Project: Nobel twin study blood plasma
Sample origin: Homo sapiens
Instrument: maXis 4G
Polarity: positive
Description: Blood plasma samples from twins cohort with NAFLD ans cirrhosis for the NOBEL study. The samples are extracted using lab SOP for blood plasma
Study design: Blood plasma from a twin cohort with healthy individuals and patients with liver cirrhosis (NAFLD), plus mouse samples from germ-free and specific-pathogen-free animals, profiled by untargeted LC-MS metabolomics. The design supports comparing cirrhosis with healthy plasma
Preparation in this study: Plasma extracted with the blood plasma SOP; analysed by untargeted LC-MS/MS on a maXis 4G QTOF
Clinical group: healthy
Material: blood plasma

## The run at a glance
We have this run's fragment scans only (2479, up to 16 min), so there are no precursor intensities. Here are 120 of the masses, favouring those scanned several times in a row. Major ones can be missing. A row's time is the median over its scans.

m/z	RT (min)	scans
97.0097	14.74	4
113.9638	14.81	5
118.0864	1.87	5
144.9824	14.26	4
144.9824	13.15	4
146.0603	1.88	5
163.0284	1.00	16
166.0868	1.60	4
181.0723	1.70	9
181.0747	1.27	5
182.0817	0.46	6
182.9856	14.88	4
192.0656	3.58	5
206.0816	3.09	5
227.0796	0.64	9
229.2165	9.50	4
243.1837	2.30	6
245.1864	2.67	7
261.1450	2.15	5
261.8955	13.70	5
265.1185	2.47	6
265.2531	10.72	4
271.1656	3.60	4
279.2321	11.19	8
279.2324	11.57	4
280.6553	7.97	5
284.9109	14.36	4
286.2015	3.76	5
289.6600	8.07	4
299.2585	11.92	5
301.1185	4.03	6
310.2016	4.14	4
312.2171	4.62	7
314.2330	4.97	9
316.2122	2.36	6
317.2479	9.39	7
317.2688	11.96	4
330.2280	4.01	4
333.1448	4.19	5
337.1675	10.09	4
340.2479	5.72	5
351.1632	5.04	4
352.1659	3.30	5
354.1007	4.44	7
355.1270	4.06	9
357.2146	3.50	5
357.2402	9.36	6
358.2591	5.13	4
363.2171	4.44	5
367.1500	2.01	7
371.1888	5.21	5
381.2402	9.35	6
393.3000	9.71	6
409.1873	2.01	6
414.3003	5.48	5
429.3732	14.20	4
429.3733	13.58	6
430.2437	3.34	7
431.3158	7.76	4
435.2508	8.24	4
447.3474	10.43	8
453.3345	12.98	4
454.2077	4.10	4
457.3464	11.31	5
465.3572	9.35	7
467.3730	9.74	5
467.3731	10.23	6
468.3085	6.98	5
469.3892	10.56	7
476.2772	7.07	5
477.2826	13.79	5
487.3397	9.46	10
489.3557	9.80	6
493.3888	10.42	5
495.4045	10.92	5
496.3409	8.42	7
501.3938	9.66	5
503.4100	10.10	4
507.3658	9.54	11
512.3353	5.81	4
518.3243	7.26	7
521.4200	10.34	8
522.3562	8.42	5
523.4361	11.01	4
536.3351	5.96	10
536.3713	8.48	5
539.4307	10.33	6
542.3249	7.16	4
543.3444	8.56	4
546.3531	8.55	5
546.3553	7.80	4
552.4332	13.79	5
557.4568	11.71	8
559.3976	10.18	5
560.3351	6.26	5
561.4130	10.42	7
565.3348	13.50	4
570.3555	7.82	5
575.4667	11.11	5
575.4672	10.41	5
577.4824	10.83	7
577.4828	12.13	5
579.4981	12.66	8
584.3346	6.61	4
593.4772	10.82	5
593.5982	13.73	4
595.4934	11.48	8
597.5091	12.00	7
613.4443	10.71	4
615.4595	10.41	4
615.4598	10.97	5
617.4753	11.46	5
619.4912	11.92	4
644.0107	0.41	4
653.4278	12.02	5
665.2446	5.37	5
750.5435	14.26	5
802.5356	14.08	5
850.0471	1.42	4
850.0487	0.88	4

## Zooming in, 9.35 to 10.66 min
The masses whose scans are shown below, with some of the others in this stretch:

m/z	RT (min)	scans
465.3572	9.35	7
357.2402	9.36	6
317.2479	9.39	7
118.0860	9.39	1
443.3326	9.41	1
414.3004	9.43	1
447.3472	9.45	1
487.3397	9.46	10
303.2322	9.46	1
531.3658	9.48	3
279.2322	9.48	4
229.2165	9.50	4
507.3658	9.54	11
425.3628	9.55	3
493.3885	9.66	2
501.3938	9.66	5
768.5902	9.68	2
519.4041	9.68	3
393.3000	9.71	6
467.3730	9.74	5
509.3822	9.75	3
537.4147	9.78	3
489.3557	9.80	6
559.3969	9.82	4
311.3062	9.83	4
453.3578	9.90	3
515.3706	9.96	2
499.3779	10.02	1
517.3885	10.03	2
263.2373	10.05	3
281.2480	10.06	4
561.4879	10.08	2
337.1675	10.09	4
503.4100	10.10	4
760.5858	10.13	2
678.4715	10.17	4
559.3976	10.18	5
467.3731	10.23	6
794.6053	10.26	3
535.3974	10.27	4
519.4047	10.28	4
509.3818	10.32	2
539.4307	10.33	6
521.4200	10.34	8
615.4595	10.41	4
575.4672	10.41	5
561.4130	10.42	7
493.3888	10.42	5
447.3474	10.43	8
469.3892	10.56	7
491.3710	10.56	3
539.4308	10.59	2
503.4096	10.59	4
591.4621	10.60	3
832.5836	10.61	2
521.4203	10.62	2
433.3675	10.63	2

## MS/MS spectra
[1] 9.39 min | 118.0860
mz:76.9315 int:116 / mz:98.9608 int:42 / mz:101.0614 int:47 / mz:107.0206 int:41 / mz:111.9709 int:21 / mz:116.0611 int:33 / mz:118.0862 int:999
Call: Tentative composition C5H12NO2+.

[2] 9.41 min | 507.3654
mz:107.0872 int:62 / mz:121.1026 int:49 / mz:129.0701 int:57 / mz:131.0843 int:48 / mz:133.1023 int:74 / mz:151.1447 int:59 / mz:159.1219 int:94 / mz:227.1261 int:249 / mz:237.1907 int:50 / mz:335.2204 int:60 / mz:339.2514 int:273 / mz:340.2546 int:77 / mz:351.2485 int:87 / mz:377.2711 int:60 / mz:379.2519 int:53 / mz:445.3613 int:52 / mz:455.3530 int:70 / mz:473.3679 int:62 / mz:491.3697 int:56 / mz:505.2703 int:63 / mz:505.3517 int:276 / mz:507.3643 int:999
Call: Tentative composition C28H52NaO6+.

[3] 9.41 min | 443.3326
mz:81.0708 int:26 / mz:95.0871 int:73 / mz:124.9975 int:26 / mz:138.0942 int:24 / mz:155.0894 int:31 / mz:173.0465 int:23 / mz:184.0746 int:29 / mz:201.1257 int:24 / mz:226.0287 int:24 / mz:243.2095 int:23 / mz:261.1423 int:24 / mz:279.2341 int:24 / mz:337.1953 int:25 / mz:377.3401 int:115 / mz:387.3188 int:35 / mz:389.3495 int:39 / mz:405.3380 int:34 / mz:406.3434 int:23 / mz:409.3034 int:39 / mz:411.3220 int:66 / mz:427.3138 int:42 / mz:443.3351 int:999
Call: Unknown.

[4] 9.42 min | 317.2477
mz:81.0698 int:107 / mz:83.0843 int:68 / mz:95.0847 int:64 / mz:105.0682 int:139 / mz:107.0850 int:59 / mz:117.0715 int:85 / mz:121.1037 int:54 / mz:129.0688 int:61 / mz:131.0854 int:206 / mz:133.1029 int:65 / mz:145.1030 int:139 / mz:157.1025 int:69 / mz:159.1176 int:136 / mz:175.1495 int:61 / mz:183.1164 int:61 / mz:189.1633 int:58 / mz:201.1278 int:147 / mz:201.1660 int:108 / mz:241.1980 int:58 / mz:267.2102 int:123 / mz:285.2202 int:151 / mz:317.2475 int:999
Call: Ion formula C21H33O2+; adduct and structure open. A better scan would help confirm this.

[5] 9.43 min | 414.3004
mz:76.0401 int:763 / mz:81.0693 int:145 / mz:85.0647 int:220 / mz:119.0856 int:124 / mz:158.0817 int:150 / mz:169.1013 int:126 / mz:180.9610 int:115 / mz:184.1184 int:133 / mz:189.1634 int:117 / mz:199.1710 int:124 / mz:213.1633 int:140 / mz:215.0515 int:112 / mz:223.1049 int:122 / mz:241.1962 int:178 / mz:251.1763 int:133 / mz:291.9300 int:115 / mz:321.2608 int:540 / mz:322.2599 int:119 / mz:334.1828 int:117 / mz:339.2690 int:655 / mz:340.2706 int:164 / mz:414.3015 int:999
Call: Ion formula C26H40NO3+; adduct and structure open.

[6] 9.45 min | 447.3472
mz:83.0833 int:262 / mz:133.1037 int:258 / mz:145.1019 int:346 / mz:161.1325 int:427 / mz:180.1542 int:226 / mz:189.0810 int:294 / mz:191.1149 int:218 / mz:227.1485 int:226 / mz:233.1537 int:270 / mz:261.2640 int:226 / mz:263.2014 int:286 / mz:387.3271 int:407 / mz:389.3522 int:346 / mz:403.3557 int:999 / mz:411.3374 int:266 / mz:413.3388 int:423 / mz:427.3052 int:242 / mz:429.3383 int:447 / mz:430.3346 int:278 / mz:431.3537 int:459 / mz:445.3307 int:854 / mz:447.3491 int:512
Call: Ion formula C28H47O4+; adduct and structure open.

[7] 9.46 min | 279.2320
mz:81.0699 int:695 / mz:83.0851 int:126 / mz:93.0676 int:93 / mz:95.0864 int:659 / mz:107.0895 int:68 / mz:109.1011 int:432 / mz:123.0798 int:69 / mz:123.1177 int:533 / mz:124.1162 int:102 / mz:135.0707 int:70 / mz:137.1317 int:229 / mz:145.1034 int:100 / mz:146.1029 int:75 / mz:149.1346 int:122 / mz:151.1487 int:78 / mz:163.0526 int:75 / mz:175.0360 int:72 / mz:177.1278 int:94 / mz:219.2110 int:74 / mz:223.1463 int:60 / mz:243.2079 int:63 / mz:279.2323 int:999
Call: Likely the lipid FA 18:3 (C18H30O2, [M+H]+). Confidence 0.79.
Peak assignments: 81.0699 C6H9+; 83.0851 C6H11+; 95.0864 C7H11+; 109.1011 C8H13+; 123.0798 C8H11O+; 123.1177 C9H15+; 137.1317 C10H17+; 151.1487 C11H19+; 177.1278 C12H17O+; 219.2110 C16H27+ loss of C2H4O2; 279.2323 C18H31O2+ precursor

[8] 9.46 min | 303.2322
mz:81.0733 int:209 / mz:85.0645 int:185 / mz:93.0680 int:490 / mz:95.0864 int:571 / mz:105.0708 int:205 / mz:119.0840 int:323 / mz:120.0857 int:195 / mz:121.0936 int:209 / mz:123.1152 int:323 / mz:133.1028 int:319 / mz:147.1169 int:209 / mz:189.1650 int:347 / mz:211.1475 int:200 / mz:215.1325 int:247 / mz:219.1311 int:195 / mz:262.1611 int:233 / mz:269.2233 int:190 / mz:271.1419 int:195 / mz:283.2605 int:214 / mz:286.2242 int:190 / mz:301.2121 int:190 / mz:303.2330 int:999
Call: Ion formula C20H31O2+; adduct and structure open. Some main peaks are unassigned, so the spectrum may be mixed.

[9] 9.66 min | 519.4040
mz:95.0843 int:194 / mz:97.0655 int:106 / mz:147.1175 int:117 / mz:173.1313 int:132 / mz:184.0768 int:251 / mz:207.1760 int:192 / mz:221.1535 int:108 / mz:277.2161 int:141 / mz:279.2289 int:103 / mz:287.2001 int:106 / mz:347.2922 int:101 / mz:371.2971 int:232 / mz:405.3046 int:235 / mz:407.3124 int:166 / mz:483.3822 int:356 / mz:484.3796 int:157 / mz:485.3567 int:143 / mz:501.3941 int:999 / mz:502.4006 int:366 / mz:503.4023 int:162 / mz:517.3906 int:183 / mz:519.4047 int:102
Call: Ion formula C32H55O5+; adduct and structure open. Confidence 0.94.
Peak assignments: 97.0655 C6H9O+; 147.1175 C11H15+; 221.1535 C14H21O2+; 277.2161 C18H29O2+; 287.2001 C19H27O2+; 483.3822 C32H51O3+ loss of 2 H2O; 501.3941 C32H53O4+ loss of H2O; 502.4006 C32H54O4+•; 519.4047 C32H55O5+ precursor

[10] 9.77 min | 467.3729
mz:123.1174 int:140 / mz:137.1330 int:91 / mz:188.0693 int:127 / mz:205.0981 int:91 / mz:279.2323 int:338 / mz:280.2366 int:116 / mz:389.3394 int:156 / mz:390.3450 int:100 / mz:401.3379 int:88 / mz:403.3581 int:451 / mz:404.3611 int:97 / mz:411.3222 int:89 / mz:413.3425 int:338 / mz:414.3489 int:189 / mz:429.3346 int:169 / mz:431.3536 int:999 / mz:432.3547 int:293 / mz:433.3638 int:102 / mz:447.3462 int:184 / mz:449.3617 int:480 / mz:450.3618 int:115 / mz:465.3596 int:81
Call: Tentative composition C28H51O5+. Confidence 0.87.
Peak assignments: 123.1174 C9H15+; 137.1330 C10H17+; 279.2323 C18H31O2+; 403.3581 C27H47O2+ loss of CH2O2 + H2O; 413.3425 C28H45O2+ loss of 3 H2O; 414.3489 C28H46O2+•; 431.3536 C28H47O3+ loss of 2 H2O; 449.3617 C28H49O4+ loss of H2O

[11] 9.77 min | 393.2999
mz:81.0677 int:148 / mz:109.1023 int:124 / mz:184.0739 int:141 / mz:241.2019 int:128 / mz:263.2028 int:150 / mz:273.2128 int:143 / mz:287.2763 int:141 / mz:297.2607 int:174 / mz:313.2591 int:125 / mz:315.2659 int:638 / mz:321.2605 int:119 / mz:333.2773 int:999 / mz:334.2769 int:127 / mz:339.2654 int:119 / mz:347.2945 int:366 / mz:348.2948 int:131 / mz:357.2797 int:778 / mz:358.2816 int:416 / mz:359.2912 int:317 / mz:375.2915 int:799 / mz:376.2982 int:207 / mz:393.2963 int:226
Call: Mass differences fit 2 H2O to 357.2797, CH2O2 to 347.2945.

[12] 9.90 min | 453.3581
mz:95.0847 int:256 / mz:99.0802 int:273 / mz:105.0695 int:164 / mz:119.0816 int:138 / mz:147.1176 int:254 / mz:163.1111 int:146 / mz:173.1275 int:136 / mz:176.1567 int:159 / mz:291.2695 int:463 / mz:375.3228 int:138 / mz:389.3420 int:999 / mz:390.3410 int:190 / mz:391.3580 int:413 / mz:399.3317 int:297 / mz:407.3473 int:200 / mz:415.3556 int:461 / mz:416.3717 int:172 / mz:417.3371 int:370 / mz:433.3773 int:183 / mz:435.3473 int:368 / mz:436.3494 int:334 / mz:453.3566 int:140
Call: Ion formula C27H49O5+; adduct and structure open. Confidence 0.96.
Peak assignments: 95.0847 C7H11+; 99.0802 C6H11O+; 105.0695 C8H9+; 147.1176 C11H15+; 163.1111 C11H15O+; 176.1567 C13H20+•; 291.2695 C20H35O+; 389.3420 C26H45O2+ loss of CH2O2 + H2O; 391.3580 C26H47O2+ loss of CH2O3; 417.3371 C27H45O3+ loss of 2 H2O; 435.3473 C27H47O4+ loss of H2O; 453.3566 C27H49O5+ precursor

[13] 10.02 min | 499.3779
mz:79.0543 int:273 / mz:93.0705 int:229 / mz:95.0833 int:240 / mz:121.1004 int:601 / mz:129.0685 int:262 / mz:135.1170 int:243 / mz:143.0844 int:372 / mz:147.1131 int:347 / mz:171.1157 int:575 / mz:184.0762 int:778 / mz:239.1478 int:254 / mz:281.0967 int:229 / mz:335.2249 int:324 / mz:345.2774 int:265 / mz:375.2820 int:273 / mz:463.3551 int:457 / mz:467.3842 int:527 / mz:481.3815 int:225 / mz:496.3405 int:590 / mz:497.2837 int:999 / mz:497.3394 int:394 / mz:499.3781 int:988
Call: Low-mass fragments fit 147.1131 C6H15N2O2+, 135.1170 C10H15+, 93.0705 C7H9+, 79.0543 C6H7+.

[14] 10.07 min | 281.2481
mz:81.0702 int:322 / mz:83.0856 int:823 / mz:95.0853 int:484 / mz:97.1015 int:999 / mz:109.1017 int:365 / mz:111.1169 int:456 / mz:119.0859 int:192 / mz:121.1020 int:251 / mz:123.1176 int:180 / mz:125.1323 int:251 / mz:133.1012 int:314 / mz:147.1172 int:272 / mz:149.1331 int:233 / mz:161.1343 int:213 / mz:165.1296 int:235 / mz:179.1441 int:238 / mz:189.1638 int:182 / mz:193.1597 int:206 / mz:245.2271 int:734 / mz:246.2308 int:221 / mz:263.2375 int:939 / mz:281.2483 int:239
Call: Ion C18H33O2+, likely [M+H]+ of C18H32O2; structure open. Confidence 0.84. Class: Fatty Acyls.
Peak assignments: 81.0702 C6H9+; 83.0856 C6H11+; 95.0853 C7H11+; 97.1015 C7H13+; 109.1017 C8H13+; 111.1169 C8H15+; 119.0859 C9H11+; 121.1020 C9H13+; 123.1176 C9H15+; 125.1323 C9H17+; 133.1012 C10H13+; 147.1172 C11H15+; 149.1331 C11H17+; 179.1441 C12H19O+; 193.1597 C13H21O+ loss of C5H12O; 245.2271 C18H29+ loss of 2 H2O; 263.2375 C18H31O+ loss of H2O; 281.2483 C18H33O2+ precursor

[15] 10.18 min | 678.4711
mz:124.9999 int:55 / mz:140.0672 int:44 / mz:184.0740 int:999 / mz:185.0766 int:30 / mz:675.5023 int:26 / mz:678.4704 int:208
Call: Ion formula C35H69NO9P+; adduct and structure open. Confidence 0.98. Class: Glycerophospholipids.
Peak assignments: 124.9999 C2H6O4P+; 184.0740 C5H15NO4P+; 678.4704 C35H69NO9P+ precursor

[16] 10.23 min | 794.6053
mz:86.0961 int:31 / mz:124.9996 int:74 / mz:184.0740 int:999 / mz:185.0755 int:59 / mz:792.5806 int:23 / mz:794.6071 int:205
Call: ether phosphatidylcholine; PC O-38:5; C46H84NO7P; [M+H]+. Only the total of carbons and double bonds is known.
Peak assignments: 124.9996 C2H6O4P+; 184.0740 C5H15NO4P+; 794.6071 C46H85NO7P+ precursor

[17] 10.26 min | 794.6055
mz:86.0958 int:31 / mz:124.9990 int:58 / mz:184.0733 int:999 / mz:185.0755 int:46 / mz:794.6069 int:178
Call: Lipid: PC O-38:5 (C46H84NO7P, [M+H]+). Sum composition; the individual chains are not resolved.
Peak assignments: 124.9990 C2H6O4P+; 184.0733 C5H15NO4P+; 794.6069 C46H85NO7P+ precursor

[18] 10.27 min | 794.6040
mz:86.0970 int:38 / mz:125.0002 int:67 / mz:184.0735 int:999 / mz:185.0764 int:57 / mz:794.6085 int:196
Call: [M+H]+ of PC O-38:5, C46H84NO7P (rule-based lipid annotation).
Peak assignments: 125.0002 C2H6O4P+; 184.0735 C5H15NO4P+; 794.6085 C46H85NO7P+ precursor

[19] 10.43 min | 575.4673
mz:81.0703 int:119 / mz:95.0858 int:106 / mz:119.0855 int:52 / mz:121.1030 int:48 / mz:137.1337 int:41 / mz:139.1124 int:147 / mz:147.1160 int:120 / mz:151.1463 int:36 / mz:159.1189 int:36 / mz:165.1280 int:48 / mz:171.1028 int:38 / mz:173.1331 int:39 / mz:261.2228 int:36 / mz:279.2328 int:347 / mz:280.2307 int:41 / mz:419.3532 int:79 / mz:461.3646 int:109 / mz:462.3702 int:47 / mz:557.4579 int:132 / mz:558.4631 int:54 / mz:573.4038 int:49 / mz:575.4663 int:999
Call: Tentative composition C36H63O5+. Confidence 0.65.
Peak assignments: 81.0703 C6H9+; 95.0858 C7H11+; 119.0855 C9H11+; 139.1124 C9H15O+; 147.1160 C11H15+; 165.1280 C11H17O+; 173.1331 C13H17+; 279.2328 C18H31O2+; 419.3532 C27H47O3+; 461.3646 C29H49O4+; 557.4579 C36H61O4+ loss of H2O; 575.4663 C36H63O5+ precursor

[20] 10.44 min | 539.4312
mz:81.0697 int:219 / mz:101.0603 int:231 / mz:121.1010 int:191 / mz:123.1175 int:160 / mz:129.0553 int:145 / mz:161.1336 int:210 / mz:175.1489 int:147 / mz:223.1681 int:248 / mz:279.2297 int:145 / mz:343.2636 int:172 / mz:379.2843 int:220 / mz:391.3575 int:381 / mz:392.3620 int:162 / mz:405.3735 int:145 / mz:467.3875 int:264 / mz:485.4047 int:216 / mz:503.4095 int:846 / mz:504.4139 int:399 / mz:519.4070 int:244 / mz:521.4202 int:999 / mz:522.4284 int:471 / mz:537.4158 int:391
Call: Ion formula C32H59O6+; adduct and structure open. Confidence 0.94.
Peak assignments: 81.0697 C6H9+; 101.0603 C5H9O2+; 121.1010 C9H13+; 123.1175 C9H15+; 129.0553 C6H9O3+; 161.1336 C12H17+; 175.1489 C13H19+; 379.2843 C23H39O4+; 391.3575 C26H47O2+; 405.3735 C27H49O2+; 467.3875 C32H51O2+; 503.4095 C32H55O4+ loss of 2 H2O; 521.4202 C32H57O5+ loss of H2O; 522.4284 C32H58O5+•

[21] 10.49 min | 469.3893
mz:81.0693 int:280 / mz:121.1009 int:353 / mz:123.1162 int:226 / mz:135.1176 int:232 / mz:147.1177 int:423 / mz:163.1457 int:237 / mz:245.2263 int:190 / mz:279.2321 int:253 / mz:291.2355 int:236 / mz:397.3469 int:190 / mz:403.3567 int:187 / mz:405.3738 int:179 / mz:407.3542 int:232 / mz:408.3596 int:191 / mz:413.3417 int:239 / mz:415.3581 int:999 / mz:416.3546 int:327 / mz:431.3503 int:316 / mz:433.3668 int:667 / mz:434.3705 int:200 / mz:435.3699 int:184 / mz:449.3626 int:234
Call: Tentative composition C28H53O5+. Confidence 0.83.
Peak assignments: 81.0693 C6H9+; 121.1009 C9H13+; 123.1162 C9H15+; 135.1176 C10H15+; 147.1177 C11H15+; 245.2263 C18H29+; 279.2321 C18H31O2+; 397.3469 C28H45O+; 403.3567 C27H47O2+; 405.3738 C27H49O2+ loss of CH2O2 + H2O; 407.3542 C26H47O3+ loss of C2H6O2; 415.3581 C28H47O2+ loss of 3 H2O; 433.3668 C28H49O3+ loss of 2 H2O

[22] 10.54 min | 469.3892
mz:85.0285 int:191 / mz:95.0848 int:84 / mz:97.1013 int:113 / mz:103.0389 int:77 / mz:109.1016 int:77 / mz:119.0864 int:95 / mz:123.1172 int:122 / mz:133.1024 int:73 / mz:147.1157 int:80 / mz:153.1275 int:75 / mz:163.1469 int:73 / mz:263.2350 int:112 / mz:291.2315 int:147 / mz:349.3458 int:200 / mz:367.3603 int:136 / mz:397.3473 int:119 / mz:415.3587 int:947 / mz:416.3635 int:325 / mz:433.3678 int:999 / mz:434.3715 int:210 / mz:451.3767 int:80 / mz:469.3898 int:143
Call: Tentative composition C28H53O5+. Confidence 0.74.
Peak assignments: 85.0285 C4H5O2+; 95.0848 C7H11+; 97.1013 C7H13+; 103.0389 C4H7O3+; 109.1016 C8H13+; 119.0864 C9H11+; 123.1172 C9H15+; 153.1275 C10H17O+; 349.3458 C24H45O+; 397.3473 C28H45O+; 415.3587 C28H47O2+ loss of 3 H2O; 433.3678 C28H49O3+ loss of 2 H2O; 451.3767 C28H51O4+ loss of H2O; 469.3898 C28H53O5+ precursor

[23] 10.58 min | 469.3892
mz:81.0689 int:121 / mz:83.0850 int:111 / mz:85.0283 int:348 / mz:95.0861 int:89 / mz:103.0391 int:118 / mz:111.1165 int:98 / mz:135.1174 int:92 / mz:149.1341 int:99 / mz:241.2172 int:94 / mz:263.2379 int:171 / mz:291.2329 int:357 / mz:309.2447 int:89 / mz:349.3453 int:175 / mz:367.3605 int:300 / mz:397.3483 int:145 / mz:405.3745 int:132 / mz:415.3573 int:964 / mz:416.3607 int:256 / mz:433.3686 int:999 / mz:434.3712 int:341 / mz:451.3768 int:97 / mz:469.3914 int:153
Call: Tentative composition C28H53O5+. Confidence 0.74.
Peak assignments: 83.0850 C6H11+; 85.0283 C4H5O2+; 95.0861 C7H11+; 103.0391 C4H7O3+; 111.1165 C8H15+; 135.1174 C10H15+; 241.2172 C15H29O2+; 263.2379 C18H31O+; 349.3453 C24H45O+; 397.3483 C28H45O+; 405.3745 C27H49O2+ loss of CH2O2 + H2O; 415.3573 C28H47O2+ loss of 3 H2O; 433.3686 C28H49O3+ loss of 2 H2O; 451.3768 C28H51O4+ loss of H2O; 469.3914 C28H53O5+ precursor

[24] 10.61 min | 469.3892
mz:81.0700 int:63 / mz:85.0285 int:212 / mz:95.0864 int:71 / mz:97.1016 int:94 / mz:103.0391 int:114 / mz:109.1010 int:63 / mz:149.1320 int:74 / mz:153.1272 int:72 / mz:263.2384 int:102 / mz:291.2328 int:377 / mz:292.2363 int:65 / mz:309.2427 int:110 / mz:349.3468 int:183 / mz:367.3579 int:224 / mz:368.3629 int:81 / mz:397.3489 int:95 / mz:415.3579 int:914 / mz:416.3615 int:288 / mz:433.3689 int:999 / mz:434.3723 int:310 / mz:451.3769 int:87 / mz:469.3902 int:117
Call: Tentative composition C28H53O5+. Confidence 0.74.
Peak assignments: 81.0700 C6H9+; 85.0285 C4H5O2+; 95.0864 C7H11+; 97.1016 C7H13+; 103.0391 C4H7O3+; 109.1010 C8H13+; 149.1320 C11H17+; 153.1272 C10H17O+; 263.2384 C18H31O+; 309.2427 C19H33O3+; 349.3468 C24H45O+; 367.3579 C24H47O2+; 415.3579 C28H47O2+ loss of 3 H2O; 433.3689 C28H49O3+ loss of 2 H2O; 451.3769 C28H51O4+ loss of H2O; 469.3902 C28H53O5+ precursor

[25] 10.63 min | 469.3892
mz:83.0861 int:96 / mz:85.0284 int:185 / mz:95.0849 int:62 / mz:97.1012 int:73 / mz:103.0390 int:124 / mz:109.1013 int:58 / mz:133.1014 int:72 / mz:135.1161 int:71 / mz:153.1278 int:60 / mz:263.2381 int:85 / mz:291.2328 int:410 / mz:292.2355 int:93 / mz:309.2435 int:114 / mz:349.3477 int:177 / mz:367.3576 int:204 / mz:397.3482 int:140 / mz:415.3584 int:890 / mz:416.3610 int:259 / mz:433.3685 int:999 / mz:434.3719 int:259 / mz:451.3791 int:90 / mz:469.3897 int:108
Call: Tentative composition C28H53O5+. Confidence 0.74.
Peak assignments: 83.0861 C6H11+; 85.0284 C4H5O2+; 95.0849 C7H11+; 97.1012 C7H13+; 103.0390 C4H7O3+; 109.1013 C8H13+; 133.1014 C10H13+; 135.1161 C10H15+; 153.1278 C10H17O+; 263.2381 C18H31O+; 309.2435 C19H33O3+; 349.3477 C24H45O+; 367.3576 C24H47O2+; 397.3482 C28H45O+; 415.3584 C28H47O2+ loss of 3 H2O; 433.3685 C28H49O3+ loss of 2 H2O; 451.3791 C28H51O4+ loss of H2O; 469.3897 C28H53O5+ precursor

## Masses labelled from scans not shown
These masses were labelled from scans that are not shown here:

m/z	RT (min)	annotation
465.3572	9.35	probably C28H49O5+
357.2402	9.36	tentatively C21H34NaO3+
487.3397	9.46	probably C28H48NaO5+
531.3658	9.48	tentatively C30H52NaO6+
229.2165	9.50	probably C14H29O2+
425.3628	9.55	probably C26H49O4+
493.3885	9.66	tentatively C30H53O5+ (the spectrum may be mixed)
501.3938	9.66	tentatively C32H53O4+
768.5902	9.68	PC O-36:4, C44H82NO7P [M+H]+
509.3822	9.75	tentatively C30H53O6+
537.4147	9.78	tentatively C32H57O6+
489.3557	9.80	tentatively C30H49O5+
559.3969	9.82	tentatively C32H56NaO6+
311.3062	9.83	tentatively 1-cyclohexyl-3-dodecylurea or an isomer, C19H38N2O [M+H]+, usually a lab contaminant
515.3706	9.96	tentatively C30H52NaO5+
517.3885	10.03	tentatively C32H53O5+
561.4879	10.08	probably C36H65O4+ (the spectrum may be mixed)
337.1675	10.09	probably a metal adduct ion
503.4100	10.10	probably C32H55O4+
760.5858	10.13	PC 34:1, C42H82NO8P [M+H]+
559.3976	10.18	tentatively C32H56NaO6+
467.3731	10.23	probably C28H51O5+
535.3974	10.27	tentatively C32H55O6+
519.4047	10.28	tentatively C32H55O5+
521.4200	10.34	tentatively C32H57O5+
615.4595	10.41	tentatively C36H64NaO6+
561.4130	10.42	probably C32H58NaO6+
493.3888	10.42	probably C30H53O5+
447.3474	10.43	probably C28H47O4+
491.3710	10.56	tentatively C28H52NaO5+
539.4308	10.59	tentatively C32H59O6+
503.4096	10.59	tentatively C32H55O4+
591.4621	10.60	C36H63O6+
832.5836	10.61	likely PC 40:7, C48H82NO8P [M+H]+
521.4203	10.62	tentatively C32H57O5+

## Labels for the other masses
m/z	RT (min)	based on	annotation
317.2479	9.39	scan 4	probably C21H33O2+
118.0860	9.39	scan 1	tentatively C5H12NO2+
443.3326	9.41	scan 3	not assigned
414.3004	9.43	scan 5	probably C26H40NO3+
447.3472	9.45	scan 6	probably C28H47O4+
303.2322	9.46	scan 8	probably C20H31O2+ (the spectrum may be mixed)
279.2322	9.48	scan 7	likely FA 18:3, C18H30O2 [M+H]+
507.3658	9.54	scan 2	tentatively C28H52NaO6+
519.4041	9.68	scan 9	C32H55O5+
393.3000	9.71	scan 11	not assigned
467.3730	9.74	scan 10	tentatively C28H51O5+
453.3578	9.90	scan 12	C27H49O5+
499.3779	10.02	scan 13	not assigned
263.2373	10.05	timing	probably [M+H-H2O]+ of the molecule that gives 281.2480 (C18H32O2)
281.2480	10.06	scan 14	probably C18H32O2 [M+H]+
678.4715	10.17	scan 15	C35H69NO9P+
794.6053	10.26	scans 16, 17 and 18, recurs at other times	PC O-38:5, C46H84NO7P [M+H]+ (perhaps background, or a peak's tail)
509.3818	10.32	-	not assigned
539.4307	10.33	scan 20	C32H59O6+
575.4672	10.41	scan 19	tentatively C36H63O5+
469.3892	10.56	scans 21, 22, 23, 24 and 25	tentatively C28H53O5+
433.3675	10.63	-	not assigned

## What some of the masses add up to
- At 10.06 min, 2 masses probably come from one molecule, C18H32O2: 281.2480 [M+H]+ and 263.2373 [M+H-H2O]+.